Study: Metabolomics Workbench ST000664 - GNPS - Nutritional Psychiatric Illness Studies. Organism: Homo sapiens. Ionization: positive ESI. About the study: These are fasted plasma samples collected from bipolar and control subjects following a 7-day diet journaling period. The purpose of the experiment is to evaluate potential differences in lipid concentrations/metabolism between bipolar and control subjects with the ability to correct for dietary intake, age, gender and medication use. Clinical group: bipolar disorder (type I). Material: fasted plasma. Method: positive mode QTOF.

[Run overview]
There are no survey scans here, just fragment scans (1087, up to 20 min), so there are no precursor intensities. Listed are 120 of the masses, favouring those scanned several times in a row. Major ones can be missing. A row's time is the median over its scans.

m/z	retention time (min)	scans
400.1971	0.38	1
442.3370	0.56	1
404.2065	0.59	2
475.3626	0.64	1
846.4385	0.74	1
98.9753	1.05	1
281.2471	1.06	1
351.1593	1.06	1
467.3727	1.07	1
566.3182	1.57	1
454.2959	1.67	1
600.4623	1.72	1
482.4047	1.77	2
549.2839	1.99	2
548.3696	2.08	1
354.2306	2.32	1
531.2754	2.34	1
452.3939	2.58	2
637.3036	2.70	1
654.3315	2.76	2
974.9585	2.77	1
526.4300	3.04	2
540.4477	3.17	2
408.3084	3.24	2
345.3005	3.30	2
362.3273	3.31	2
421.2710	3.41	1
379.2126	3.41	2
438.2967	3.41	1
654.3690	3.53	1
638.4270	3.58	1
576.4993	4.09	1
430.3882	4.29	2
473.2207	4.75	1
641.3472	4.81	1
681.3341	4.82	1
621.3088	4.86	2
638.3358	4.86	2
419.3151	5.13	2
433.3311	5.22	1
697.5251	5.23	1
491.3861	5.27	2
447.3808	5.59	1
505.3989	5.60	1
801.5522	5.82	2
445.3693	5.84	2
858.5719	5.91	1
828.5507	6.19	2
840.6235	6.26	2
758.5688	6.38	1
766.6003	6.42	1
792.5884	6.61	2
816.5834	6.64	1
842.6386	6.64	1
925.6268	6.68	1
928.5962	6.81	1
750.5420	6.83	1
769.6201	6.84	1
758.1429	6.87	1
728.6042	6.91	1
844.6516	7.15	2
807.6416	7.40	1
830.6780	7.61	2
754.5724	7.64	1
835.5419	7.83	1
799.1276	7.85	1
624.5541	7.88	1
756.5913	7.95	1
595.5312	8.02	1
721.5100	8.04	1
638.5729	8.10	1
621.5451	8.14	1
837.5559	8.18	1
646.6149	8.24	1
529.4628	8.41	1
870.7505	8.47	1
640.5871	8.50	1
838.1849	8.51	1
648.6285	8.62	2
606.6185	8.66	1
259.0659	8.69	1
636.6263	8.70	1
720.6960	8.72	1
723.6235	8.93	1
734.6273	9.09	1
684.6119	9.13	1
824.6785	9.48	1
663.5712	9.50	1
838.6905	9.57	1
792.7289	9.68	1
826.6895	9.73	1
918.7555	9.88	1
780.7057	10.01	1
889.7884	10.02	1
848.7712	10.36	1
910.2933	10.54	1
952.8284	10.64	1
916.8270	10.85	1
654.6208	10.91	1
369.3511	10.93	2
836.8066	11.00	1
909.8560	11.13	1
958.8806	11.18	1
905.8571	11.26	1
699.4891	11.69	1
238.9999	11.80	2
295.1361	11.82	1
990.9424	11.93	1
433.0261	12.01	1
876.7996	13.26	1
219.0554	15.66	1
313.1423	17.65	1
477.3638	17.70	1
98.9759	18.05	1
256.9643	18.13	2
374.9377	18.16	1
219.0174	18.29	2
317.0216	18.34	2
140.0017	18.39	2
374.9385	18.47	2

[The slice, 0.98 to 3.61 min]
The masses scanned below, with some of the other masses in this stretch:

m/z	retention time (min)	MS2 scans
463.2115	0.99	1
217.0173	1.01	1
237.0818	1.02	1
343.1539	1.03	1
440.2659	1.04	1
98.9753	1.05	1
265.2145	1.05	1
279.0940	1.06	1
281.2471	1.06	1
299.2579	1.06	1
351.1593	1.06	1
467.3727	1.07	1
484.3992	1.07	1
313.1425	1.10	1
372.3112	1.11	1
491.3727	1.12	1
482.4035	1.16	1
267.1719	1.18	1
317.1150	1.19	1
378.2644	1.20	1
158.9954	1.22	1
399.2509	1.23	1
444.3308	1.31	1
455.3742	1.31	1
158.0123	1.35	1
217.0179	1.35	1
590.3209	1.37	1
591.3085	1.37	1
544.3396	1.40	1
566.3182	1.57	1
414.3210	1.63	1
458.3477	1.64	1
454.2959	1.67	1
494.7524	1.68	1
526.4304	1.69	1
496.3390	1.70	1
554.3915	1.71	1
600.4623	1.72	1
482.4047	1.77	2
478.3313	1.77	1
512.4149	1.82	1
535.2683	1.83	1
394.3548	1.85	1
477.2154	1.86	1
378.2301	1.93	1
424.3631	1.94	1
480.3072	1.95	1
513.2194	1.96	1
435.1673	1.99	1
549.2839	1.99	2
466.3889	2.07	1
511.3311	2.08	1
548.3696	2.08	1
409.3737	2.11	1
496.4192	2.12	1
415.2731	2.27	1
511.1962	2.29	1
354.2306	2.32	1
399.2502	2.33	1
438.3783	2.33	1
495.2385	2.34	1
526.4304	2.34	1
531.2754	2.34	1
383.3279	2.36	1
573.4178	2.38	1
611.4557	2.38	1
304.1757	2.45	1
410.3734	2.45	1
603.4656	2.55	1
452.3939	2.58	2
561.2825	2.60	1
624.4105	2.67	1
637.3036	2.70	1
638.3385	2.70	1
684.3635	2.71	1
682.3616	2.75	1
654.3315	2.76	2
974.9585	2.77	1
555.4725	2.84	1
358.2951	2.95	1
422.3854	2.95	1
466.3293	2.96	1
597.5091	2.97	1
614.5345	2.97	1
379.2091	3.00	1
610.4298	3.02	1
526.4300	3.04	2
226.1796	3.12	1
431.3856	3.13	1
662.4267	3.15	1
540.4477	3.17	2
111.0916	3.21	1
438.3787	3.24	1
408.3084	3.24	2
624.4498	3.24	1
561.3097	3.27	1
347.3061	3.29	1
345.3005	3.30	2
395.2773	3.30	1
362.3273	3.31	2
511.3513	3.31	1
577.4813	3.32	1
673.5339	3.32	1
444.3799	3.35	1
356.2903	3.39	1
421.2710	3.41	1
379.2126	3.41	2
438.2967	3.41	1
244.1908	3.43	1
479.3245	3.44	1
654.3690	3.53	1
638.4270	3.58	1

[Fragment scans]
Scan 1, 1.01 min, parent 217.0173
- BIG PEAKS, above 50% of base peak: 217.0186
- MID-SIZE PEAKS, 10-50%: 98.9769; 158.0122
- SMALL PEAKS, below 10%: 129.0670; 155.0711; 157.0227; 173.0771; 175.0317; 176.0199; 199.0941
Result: Reads as iron adduct ion (FeC10H11NO+).

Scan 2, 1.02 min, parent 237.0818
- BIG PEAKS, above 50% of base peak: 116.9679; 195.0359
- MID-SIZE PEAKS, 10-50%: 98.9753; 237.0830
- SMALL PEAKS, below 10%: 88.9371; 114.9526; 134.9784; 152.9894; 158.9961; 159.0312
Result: Likely inorganic or metal-containing ion.

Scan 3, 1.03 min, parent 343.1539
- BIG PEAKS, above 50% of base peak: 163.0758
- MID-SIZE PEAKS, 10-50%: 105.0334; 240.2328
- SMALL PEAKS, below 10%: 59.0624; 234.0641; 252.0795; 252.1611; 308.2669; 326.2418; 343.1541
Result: [M+H]+ of C20H22O5; best candidate, uncertain: Di(propylene glycol) dibenzoate, CC(COCC(C)OC(=O)c1ccccc1)OC(=O)c1ccccc1. Likely class: Benzene and substituted derivatives. This scan alone may not settle the call.
Chance of each structure for C20H22O5 [M+H]+:
Di(propylene glycol) dibenzoate, CC(COCC(C)OC(=O)c1ccccc1)OC(=O)c1ccccc1, p=57%
2-(2-benzoyloxypropoxy)propyl benzoate, CC(COC(=O)c1ccccc1)OCC(C)OC(=O)c1ccccc1, p=10%
3-(3-benzoyloxypropoxy)propyl benzoate, O=C(OCCCOCCCOC(=O)c1ccccc1)c1ccccc1, p=9%
2-(1-benzoyloxypropan-2-yloxy)propyl benzoate, CC(COC(=O)c1ccccc1)OC(C)COC(=O)c1ccccc1, p=8%
something else, p=16%
Fragment ions:
m/z 105.0334 C7H5O+
m/z 163.0758 C10H11O2+
m/z 343.1541 C20H23O5+ precursor

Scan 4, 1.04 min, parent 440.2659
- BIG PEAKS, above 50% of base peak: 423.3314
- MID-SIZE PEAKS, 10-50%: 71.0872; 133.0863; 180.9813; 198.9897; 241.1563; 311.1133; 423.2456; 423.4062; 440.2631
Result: Ion formula probably C20H42NO7S+. This scan alone may not settle the call.

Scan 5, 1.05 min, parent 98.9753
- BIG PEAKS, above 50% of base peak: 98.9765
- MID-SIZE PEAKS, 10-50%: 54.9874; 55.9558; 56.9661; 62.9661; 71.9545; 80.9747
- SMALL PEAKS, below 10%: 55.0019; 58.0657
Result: Likely inorganic or metal-containing ion.

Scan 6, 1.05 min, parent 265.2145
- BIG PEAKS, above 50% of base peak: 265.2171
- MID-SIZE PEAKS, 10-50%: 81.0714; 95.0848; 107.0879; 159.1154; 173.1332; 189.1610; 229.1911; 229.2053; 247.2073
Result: No confident match or formula.

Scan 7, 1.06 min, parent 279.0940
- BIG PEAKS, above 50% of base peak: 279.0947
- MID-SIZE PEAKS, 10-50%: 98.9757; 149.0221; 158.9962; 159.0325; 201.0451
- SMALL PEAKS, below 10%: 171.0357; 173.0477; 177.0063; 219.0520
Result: Composition C18H16OP+; not identified further.

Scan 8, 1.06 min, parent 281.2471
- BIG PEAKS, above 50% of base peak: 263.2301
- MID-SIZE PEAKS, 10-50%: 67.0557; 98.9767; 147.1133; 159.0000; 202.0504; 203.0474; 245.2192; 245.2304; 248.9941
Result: Unassigned.

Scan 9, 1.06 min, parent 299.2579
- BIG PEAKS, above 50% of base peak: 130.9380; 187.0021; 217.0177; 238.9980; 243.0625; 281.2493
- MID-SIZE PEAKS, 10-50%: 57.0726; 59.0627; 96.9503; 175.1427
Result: Mass differences fit H2O to 281.2493.

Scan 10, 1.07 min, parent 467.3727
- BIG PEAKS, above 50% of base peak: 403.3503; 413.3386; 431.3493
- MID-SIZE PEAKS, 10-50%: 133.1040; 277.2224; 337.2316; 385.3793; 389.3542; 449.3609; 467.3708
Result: Ion formula probably C28H51O5+. This scan alone may not settle the call.

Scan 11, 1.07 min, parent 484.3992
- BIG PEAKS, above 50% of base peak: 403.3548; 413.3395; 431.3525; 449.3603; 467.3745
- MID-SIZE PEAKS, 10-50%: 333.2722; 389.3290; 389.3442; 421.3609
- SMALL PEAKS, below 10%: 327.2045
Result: Ion formula probably C28H54NO5+.
Fragment ions:
m/z 389.3442 C26H45O2+
m/z 413.3395 C28H45O2+
m/z 431.3525 C28H47O3+
m/z 449.3603 C28H49O4+
m/z 467.3745 C28H51O5+

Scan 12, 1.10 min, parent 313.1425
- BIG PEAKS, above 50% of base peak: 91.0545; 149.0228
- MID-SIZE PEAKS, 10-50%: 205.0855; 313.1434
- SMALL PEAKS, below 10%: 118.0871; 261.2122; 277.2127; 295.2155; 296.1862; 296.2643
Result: Likely Benzyl butyl phthalate, CCCCOC(=O)c1ccccc1C(=O)OCc1ccccc1 or a close isomer (C19H20O4, [M+H]+). Likely class: Benzene and substituted derivatives.
Chance of each structure for C19H20O4 [M+H]+:
Benzyl butyl phthalate, CCCCOC(=O)c1ccccc1C(=O)OCc1ccccc1, p=46%
something else, p=54%
Fragment ions:
m/z 91.0545 C7H7+
m/z 149.0228 C8H5O3+
m/z 205.0855 C12H13O3+
m/z 313.1434 C19H21O4+ precursor

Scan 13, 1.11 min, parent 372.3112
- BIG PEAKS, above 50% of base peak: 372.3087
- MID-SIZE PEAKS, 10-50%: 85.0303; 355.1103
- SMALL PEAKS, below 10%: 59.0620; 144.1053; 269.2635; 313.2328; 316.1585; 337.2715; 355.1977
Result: Composition C21H42NO4+; not identified further.

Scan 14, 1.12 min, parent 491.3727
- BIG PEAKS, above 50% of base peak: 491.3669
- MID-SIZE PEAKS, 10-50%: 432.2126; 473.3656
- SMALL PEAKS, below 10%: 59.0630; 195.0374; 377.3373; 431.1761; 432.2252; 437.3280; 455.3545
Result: Mass differences fit H2O to 473.3656, 2 H2O to 455.3545.

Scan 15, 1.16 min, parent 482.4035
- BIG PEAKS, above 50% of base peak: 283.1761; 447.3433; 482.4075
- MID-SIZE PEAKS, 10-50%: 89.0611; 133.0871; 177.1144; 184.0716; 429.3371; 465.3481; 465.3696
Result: Composition C25H56NO7+; not identified further. This scan alone may not settle the call.

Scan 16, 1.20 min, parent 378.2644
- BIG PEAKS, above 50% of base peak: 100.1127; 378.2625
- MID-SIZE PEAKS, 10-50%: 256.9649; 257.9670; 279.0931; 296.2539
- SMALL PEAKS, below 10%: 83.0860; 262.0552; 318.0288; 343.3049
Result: Ion formula probably C22H36NO4+.

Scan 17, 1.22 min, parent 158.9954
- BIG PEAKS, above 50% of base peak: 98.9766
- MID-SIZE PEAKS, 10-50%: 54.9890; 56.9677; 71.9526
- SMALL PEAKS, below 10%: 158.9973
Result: Likely inorganic or metal-containing ion.

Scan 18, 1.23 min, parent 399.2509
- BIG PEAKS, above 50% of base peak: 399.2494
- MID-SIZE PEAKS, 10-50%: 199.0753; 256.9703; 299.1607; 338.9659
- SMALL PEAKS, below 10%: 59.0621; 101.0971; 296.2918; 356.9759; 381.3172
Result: [M+H]+ of C18H39O7P; best candidate, uncertain: Tri(butoxyethyl)phosphate, CCCCOCCOP(=O)(OCCOCCCC)OCCOCCCC.

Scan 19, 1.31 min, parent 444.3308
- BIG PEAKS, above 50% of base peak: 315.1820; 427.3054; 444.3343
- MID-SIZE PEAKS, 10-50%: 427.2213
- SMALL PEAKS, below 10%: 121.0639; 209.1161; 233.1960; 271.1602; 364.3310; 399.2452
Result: [M+NH4]+ of C24H42O6; best candidate, uncertain: CC(C)(C)CC(C)(C)c1ccc(OCCOCCOCCOCCOCCO)cc1. This scan alone may not settle the call.
Chance of each structure for C24H42O6 [M+NH4]+:
CC(C)(C)CC(C)(C)c1ccc(OCCOCCOCCOCCOCCO)cc1, p=65%
something else, p=35%
Fragment ions:
m/z 121.0639 C8H9O+
m/z 209.1161 C12H17O3+
m/z 315.1820 C16H27O6+
m/z 427.3054 C24H43O6+
m/z 444.3343 C24H46NO6+ precursor

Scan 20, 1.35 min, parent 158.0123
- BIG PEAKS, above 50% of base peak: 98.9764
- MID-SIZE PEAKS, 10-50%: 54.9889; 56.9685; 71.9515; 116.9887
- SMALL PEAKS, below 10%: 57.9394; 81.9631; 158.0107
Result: Likely inorganic or metal-containing ion.

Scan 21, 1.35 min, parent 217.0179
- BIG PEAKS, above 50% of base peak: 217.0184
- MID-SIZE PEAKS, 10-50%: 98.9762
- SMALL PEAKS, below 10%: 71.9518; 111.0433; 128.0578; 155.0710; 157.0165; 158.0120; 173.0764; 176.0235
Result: Reads as iron adduct ion (FeC10H11NO+).

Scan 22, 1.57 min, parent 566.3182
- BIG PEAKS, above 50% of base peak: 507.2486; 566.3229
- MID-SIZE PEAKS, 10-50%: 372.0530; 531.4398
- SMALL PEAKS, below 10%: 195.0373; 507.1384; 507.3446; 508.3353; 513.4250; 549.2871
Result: Mass differences fit C3H9N to 507.2486.

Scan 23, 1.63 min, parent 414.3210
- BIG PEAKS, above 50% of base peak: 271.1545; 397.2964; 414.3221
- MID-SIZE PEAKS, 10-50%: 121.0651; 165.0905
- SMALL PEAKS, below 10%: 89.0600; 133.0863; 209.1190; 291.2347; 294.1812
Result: Composition C23H44NO5+; not identified further.
Fragment ions:
m/z 121.0651 C8H9O+
m/z 165.0905 C10H13O2+
m/z 209.1190 C12H17O3+
m/z 271.1545 C14H23O5+
m/z 397.2964 C23H41O5+
m/z 414.3221 C23H44NO5+ precursor

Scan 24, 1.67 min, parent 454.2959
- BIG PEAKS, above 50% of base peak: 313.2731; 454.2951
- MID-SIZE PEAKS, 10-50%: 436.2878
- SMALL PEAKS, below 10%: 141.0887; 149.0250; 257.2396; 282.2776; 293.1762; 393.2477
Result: Composition C21H45NO7P+; not identified further. Likely class: Glycerophospholipids.
Fragment ions:
m/z 282.2776 C18H36NO+
m/z 313.2731 C19H37O3+
m/z 454.2951 C21H45NO7P+ precursor

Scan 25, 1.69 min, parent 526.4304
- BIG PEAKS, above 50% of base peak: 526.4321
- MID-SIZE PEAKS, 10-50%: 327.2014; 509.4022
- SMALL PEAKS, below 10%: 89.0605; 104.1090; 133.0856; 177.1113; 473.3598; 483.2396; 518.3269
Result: Ion formula probably C27H60NO8+.
Fragment ions:
m/z 327.2014 C14H31O8+
m/z 509.4022 C27H57O8+
m/z 526.4321 C27H60NO8+ precursor

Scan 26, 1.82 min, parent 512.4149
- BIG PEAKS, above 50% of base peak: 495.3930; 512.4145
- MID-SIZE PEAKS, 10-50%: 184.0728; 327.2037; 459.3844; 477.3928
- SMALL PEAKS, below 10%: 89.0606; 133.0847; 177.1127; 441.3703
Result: C26H58NO8+; most likely C26H54O8 as [M+NH4]+. No structure assigned. Likely class: Organooxygen compounds. This scan alone may not settle the call.
Chance of each structure for C26H54O8 [M+NH4]+:
Dodecylheptaglycol, CCCCCCCCCCCCOCCOCCOCCOCCOCCOCCOCCO, p=14%
CCCCCCCCCCC(C)OCCOCCOCCOCCOCCOCCOCCO (in silico), p=6%
CCCCCCCC(CCCC)OCCOCCOCCOCCOCCOCCOCCO, p=5%
something else, p=75%
Fragment ions:
m/z 89.0606 C4H9O2+
m/z 177.1127 C8H17O4+
m/z 327.2037 C14H31O8+
m/z 495.3930 C26H55O8+
m/z 512.4145 C26H58NO8+ precursor

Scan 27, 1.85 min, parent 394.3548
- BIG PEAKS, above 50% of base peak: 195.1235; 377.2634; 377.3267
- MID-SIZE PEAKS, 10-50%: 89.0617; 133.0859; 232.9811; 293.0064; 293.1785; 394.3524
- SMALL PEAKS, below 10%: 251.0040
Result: Ion formula probably C21H48NO5+. This scan alone may not settle the call.
Chance of each structure for C21H44O5 [M+NH4]+:
2-[2-[2-(2-tridecoxyethoxy)ethoxy]ethoxy]ethanol, CCCCCCCCCCCCCOCCOCCOCCOCCO, p=14%
something else, p=86%
Fragment ions:
m/z 195.1235 C8H19O5+
m/z 377.3267 C21H45O5+
m/z 394.3524 C21H48NO5+ precursor

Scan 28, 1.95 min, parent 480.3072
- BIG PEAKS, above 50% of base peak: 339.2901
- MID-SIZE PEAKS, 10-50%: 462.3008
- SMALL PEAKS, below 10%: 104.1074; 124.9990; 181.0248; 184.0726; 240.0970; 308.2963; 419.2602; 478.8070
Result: Composition C23H47NO7P+; not identified further. Likely class: Glycerophospholipids.
Fragment ions:
m/z 104.1074 C5H14NO+
m/z 124.9990 C2H6O4P+
m/z 184.0726 C5H15NO4P+
m/z 308.2963 C20H38NO+
m/z 339.2901 C21H39O3+
m/z 462.3008 C23H45NO6P+

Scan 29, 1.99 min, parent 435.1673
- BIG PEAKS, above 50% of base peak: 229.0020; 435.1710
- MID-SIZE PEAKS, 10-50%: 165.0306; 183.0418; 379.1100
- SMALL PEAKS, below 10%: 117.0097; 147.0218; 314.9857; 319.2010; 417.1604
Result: C19H33O7P2+; most likely C19H32O7P2 as [M+H]+. No structure assigned. Likely class: Benzene and substituted derivatives.
Chance of each structure for C19H32O7P2 [M+H]+:
CC(C)(C)c1ccc(OP2OCC(CO)(COP(O)O)CO2)c(C(C)(C)C)c1 (in silico), p=20%
something else, p=80%
Fragment ions:
m/z 147.0218 C5H8O3P+
m/z 165.0306 C5H10O4P+
m/z 229.0020 C5H11O6P2+
m/z 379.1100 C15H25O7P2+
m/z 417.1604 C19H31O6P2+
m/z 435.1710 C19H33O7P2+ precursor

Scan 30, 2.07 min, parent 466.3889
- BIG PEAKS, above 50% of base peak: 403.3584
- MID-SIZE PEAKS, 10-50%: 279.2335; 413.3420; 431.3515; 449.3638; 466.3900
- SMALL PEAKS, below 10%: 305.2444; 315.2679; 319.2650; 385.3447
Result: Composition C28H52NO4+; not identified further.
Fragment ions:
m/z 279.2335 C18H31O2+
m/z 319.2650 C21H35O2+
m/z 385.3447 C27H45O+
m/z 403.3584 C27H47O2+
m/z 413.3420 C28H45O2+
m/z 431.3515 C28H47O3+
m/z 449.3638 C28H49O4+
m/z 466.3900 C28H52NO4+ precursor

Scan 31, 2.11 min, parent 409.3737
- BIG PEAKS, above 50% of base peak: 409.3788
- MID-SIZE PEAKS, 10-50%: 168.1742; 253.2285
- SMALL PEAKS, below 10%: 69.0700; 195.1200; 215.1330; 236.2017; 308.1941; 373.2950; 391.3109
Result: Low-mass fragments fit 168.1742 C11H22N+, 69.0700 C5H9+.

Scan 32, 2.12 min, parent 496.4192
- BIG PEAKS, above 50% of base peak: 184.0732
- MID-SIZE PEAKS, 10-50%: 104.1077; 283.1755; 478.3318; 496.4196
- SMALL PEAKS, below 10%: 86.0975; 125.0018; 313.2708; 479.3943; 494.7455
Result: Low-mass fragments fit 104.1077 C5H14NO+, 86.0975 C5H12N+. Commonly read as 104.1077 (choline), though other structures fit.

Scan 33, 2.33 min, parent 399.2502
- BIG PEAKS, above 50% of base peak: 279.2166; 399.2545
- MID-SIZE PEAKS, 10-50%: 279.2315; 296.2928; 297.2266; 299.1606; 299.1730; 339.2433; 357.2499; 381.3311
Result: Ion formula probably C18H40O7P+. This scan alone may not settle the call.

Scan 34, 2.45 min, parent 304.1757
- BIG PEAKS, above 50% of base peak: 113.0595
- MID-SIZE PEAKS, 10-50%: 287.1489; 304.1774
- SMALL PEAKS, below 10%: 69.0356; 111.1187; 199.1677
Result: Likely C=C(C)C(=O)OCCOCCOCCOC(=O)C(=C)C (C14H22O6, [M+NH4]+). Likely class: Carboxylic acids and derivatives.
Chance of each structure for C14H22O6 [M+NH4]+:
C=C(C)C(=O)OCCOCCOCCOC(=O)C(=C)C, p=79%
something else, p=21%
Fragment ions:
m/z 113.0595 C6H9O2+
m/z 287.1489 C14H23O6+
m/z 304.1774 C14H26NO6+ precursor

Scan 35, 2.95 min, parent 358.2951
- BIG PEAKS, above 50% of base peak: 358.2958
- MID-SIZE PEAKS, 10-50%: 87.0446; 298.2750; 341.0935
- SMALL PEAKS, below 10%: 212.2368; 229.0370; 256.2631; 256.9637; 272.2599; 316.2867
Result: Composition C20H40NO4+; not identified further.
Fragment ions:
m/z 87.0446 C4H7O2+
m/z 212.2368 C14H30N+
m/z 256.2631 C16H34NO+
m/z 272.2599 C16H34NO2+
m/z 298.2750 C18H36NO2+
m/z 316.2867 C18H38NO3+
m/z 358.2958 C20H40NO4+ precursor

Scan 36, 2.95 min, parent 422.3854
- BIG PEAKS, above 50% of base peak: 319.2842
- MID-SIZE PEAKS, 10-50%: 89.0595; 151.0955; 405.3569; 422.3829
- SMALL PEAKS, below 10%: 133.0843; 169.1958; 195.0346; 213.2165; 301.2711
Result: C23H52NO5+; most likely C23H48O5 as [M+NH4]+. No structure assigned. Likely class: Organooxygen compounds.
Fragment ions:
m/z 319.2842 C18H39O4+
m/z 405.3569 C23H49O5+
m/z 422.3829 C23H52NO5+ precursor

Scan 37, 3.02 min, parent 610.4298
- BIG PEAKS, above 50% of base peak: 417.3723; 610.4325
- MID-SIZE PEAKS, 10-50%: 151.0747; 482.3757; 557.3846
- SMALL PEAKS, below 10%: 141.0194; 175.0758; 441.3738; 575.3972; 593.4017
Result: C34H60NO8+; most likely C34H56O8 as [M+NH4]+. No structure assigned. Likely class: Prenol lipids.
Chance of each structure for C34H56O8 [M+NH4]+:
Cc1c(OC2OC(C(=O)O)C(O)C(O)C2O)cc2c(c1C)OC(C)(CCCC(C)CCCC(C)CCCC(C)C)CC2 (in silico), p=19%
something else, p=81%
Fragment ions:
m/z 151.0747 C9H11O2+
m/z 175.0758 C11H11O2+
m/z 417.3723 C28H49O2+
m/z 441.3738 C30H49O2+
m/z 482.3757 C32H50O3+•
m/z 557.3846 C34H53O6+
m/z 593.4017 C34H57O8+
m/z 610.4325 C34H60NO8+ precursor

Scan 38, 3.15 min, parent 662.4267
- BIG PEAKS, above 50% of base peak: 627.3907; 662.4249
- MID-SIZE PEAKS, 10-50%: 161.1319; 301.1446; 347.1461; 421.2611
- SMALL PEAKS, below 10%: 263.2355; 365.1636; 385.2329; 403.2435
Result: Ion formula probably C37H60NO9+.
Fragment ions:
m/z 161.1319 C12H17+
m/z 301.1446 C18H21O4+
m/z 421.2611 C24H37O6+
m/z 627.3907 C37H55O8+
m/z 662.4249 C37H60NO9+ precursor

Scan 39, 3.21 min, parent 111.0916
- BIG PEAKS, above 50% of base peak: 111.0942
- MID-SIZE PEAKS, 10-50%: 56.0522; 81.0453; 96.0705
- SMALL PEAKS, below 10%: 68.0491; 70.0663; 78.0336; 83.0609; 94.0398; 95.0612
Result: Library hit: 2-Ethyl-4-methyl-1H-imidazole; C6H10N2; [M+H]+; CCc1nc(C)c[nH]1. Class: Organoheterocyclic compounds > Azoles.
Fragment ions:
m/z 81.0453 C4H5N2+
m/z 83.0609 C4H7N2+
m/z 95.0612 C5H7N2+

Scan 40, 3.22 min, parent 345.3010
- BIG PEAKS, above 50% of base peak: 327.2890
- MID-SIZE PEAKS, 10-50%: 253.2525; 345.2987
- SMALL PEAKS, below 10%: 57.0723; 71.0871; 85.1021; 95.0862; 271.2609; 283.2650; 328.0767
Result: Composition C20H41O4+; not identified further. Likely class: Glycerolipids.
Fragment ions:
m/z 85.1021 C6H13+
m/z 95.0862 C7H11+
m/z 253.2525 C17H33O+
m/z 283.2650 C18H35O2+
m/z 327.2890 C20H39O3+
m/z 345.2987 C20H41O4+ precursor

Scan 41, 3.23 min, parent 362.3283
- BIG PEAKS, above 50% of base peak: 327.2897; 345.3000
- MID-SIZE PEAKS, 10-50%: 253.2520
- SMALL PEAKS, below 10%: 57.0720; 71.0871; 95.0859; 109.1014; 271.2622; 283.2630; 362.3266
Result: Likely the lipid MG 17:0 (C20H40O4, [M+NH4]+).
Fragment ions:
m/z 95.0859 C7H11+
m/z 253.2520 C17H33O+
m/z 271.2622 C17H35O2+
m/z 283.2630 C18H35O2+
m/z 327.2897 C20H39O3+
m/z 345.3000 C20H41O4+
m/z 362.3266 C20H44NO4+ precursor

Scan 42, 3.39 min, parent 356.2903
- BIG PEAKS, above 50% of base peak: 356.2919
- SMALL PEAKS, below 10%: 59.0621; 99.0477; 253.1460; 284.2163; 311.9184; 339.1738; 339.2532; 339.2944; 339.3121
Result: Ion formula probably C22H39NNaO+. This ion alone may not settle the call.

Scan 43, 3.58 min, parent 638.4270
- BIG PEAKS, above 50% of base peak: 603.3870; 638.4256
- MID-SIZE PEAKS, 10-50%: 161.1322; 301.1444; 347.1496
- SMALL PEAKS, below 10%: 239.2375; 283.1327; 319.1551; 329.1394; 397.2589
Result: C35H60NO9+; most likely C35H56O9 as [M+NH4]+. No structure assigned.
Fragment ions:
m/z 161.1322 C12H17+
m/z 239.2375 C16H31O+
m/z 283.1327 C18H19O3+
m/z 301.1444 C18H21O4+
m/z 319.1551 C18H23O5+
m/z 329.1394 C19H21O5+
m/z 347.1496 C19H23O6+
m/z 397.2589 C22H37O6+
m/z 603.3870 C35H55O8+
m/z 638.4256 C35H60NO9+ precursor

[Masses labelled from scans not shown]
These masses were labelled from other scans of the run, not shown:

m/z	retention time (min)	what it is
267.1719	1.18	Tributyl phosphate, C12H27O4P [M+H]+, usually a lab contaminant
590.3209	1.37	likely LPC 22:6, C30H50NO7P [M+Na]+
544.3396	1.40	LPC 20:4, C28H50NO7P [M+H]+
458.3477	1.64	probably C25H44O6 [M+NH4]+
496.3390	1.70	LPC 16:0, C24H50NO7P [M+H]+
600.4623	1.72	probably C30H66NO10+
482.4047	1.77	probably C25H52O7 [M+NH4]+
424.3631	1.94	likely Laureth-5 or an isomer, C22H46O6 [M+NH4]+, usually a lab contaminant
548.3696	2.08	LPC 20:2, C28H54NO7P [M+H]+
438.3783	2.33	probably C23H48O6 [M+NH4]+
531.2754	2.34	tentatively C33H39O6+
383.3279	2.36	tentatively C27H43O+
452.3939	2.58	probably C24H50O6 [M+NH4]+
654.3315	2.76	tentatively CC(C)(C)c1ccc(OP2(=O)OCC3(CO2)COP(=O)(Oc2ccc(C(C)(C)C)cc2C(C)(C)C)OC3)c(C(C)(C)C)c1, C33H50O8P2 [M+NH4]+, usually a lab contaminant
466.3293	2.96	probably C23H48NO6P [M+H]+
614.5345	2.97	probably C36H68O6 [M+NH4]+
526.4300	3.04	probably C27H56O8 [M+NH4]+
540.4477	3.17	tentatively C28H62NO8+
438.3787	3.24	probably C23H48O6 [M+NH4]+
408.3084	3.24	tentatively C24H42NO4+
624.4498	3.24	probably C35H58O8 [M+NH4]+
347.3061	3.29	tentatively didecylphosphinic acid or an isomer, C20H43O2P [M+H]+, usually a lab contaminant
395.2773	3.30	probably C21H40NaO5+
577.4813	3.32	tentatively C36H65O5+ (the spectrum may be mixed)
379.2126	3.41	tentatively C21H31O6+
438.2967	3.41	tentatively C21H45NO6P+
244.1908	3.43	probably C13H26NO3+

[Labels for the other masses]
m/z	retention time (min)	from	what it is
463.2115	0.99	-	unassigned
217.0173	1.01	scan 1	probably an iron adduct ion
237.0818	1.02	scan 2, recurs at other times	probably an inorganic or metal-containing ion (perhaps background, or a peak's tail)
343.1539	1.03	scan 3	tentatively Di(propylene glycol) dibenzoate, C20H22O5 [M+H]+, usually a lab contaminant
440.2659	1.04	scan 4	tentatively C20H42NO7S+
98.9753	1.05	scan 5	probably an inorganic or metal-containing ion
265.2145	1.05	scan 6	unassigned
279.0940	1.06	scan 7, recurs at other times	probably C18H16OP+ (perhaps background, or a peak's tail)
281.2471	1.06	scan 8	unassigned
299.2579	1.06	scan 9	unassigned
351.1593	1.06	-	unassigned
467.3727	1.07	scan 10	tentatively C28H51O5+
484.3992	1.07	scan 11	tentatively C28H54NO5+
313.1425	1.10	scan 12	likely Benzyl butyl phthalate or an isomer, C19H20O4 [M+H]+, usually a lab contaminant
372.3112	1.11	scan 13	probably C21H42NO4+
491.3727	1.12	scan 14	unassigned
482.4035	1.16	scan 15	probably C25H56NO7+
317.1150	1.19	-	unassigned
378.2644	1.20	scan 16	tentatively C22H36NO4+
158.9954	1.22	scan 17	probably an inorganic or metal-containing ion
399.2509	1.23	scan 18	tentatively Tri(butoxyethyl)phosphate, C18H39O7P [M+H]+, usually a lab contaminant
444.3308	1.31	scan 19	tentatively CC(C)(C)CC(C)(C)c1ccc(OCCOCCOCCOCCOCCO)cc1, C24H42O6 [M+NH4]+, usually a lab contaminant
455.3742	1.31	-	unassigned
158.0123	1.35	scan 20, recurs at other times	probably an inorganic or metal-containing ion (perhaps background, or a peak's tail)
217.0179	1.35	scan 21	probably an iron adduct ion
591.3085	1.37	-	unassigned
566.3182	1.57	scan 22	unassigned
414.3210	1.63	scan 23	C23H44NO5+
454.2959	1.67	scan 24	C21H45NO7P+
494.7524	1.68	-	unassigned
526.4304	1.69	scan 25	tentatively C27H60NO8+
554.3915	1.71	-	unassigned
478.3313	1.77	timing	probably [M+H-H2O]+ of the molecule that gives 496.3390 (LPC 16:0)
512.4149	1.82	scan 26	probably C26H54O8 [M+NH4]+
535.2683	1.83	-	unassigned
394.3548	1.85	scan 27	tentatively C21H48NO5+
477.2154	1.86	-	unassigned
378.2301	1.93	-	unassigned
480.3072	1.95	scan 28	C23H47NO7P+
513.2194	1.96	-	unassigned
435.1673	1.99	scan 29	probably C19H32O7P2 [M+H]+
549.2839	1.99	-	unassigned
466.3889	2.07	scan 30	C28H52NO4+
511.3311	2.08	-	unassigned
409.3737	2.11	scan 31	unassigned
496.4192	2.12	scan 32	unassigned
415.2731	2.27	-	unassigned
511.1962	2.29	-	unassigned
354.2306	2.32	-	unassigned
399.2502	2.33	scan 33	tentatively C18H40O7P+
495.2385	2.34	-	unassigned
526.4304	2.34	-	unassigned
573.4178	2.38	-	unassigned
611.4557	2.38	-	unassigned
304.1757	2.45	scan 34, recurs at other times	likely C=C(C)C(=O)OCCOCCOCCOC(=O)C(=C)C, C14H22O6 [M+NH4]+, usually a lab contaminant (perhaps background, or a peak's tail)
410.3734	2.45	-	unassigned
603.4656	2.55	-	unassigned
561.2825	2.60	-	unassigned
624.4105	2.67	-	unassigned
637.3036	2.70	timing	probably [M+H]+ of the molecule that gives 654.3315 (C33H50O8P2), usually a lab contaminant
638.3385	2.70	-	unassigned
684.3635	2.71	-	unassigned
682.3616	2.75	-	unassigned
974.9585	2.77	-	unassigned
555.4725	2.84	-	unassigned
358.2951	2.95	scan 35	C20H40NO4+
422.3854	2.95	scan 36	probably C23H48O5 [M+NH4]+
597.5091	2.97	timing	probably [M+H]+ of the molecule that gives 614.5345 (C36H68O6)
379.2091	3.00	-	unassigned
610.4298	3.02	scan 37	probably C34H56O8 [M+NH4]+
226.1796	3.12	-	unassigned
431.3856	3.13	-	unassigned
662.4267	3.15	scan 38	tentatively C37H60NO9+
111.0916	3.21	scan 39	putatively 2-Ethyl-4-methyl-1H-imidazole, C6H10N2 [M+H]+
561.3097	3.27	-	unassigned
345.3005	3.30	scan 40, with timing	probably [M+H]+ of the molecule that gives 362.3273 (likely MG 17:0)
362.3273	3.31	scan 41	likely MG 17:0, C20H40O4 [M+NH4]+
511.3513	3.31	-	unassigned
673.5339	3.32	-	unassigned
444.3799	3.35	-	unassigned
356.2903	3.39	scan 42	tentatively C22H39NNaO+
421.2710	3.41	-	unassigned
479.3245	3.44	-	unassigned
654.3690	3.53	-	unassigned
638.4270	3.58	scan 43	probably C35H56O9 [M+NH4]+

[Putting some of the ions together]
- At 1.70 min, 2 masses probably come from one molecule, LPC 16:0 (C24H50NO7P): 496.3390 [M+H]+ and 478.3313 [M+H-H2O]+.
- At 2.76 min, 2 masses probably come from one molecule, tentatively CC(C)(C)c1ccc(OP2(=O)OCC3(CO2)COP(=O)(Oc2ccc(C(C)(C)C)cc2C(C)(C)C)OC3)c(C(C)(C)C)c1 (C33H50O8P2), usually a lab contaminant: 654.3315 [M+NH4]+ and 637.3036 [M+H]+.
- At 2.97 min, 2 masses probably come from one molecule, C36H68O6: 614.5345 [M+NH4]+ and 597.5091 [M+H]+.
- At 3.31 min, 2 masses probably come from one molecule, likely MG 17:0 (C20H40O4): 362.3273 [M+NH4]+ and 345.3005 [M+H]+.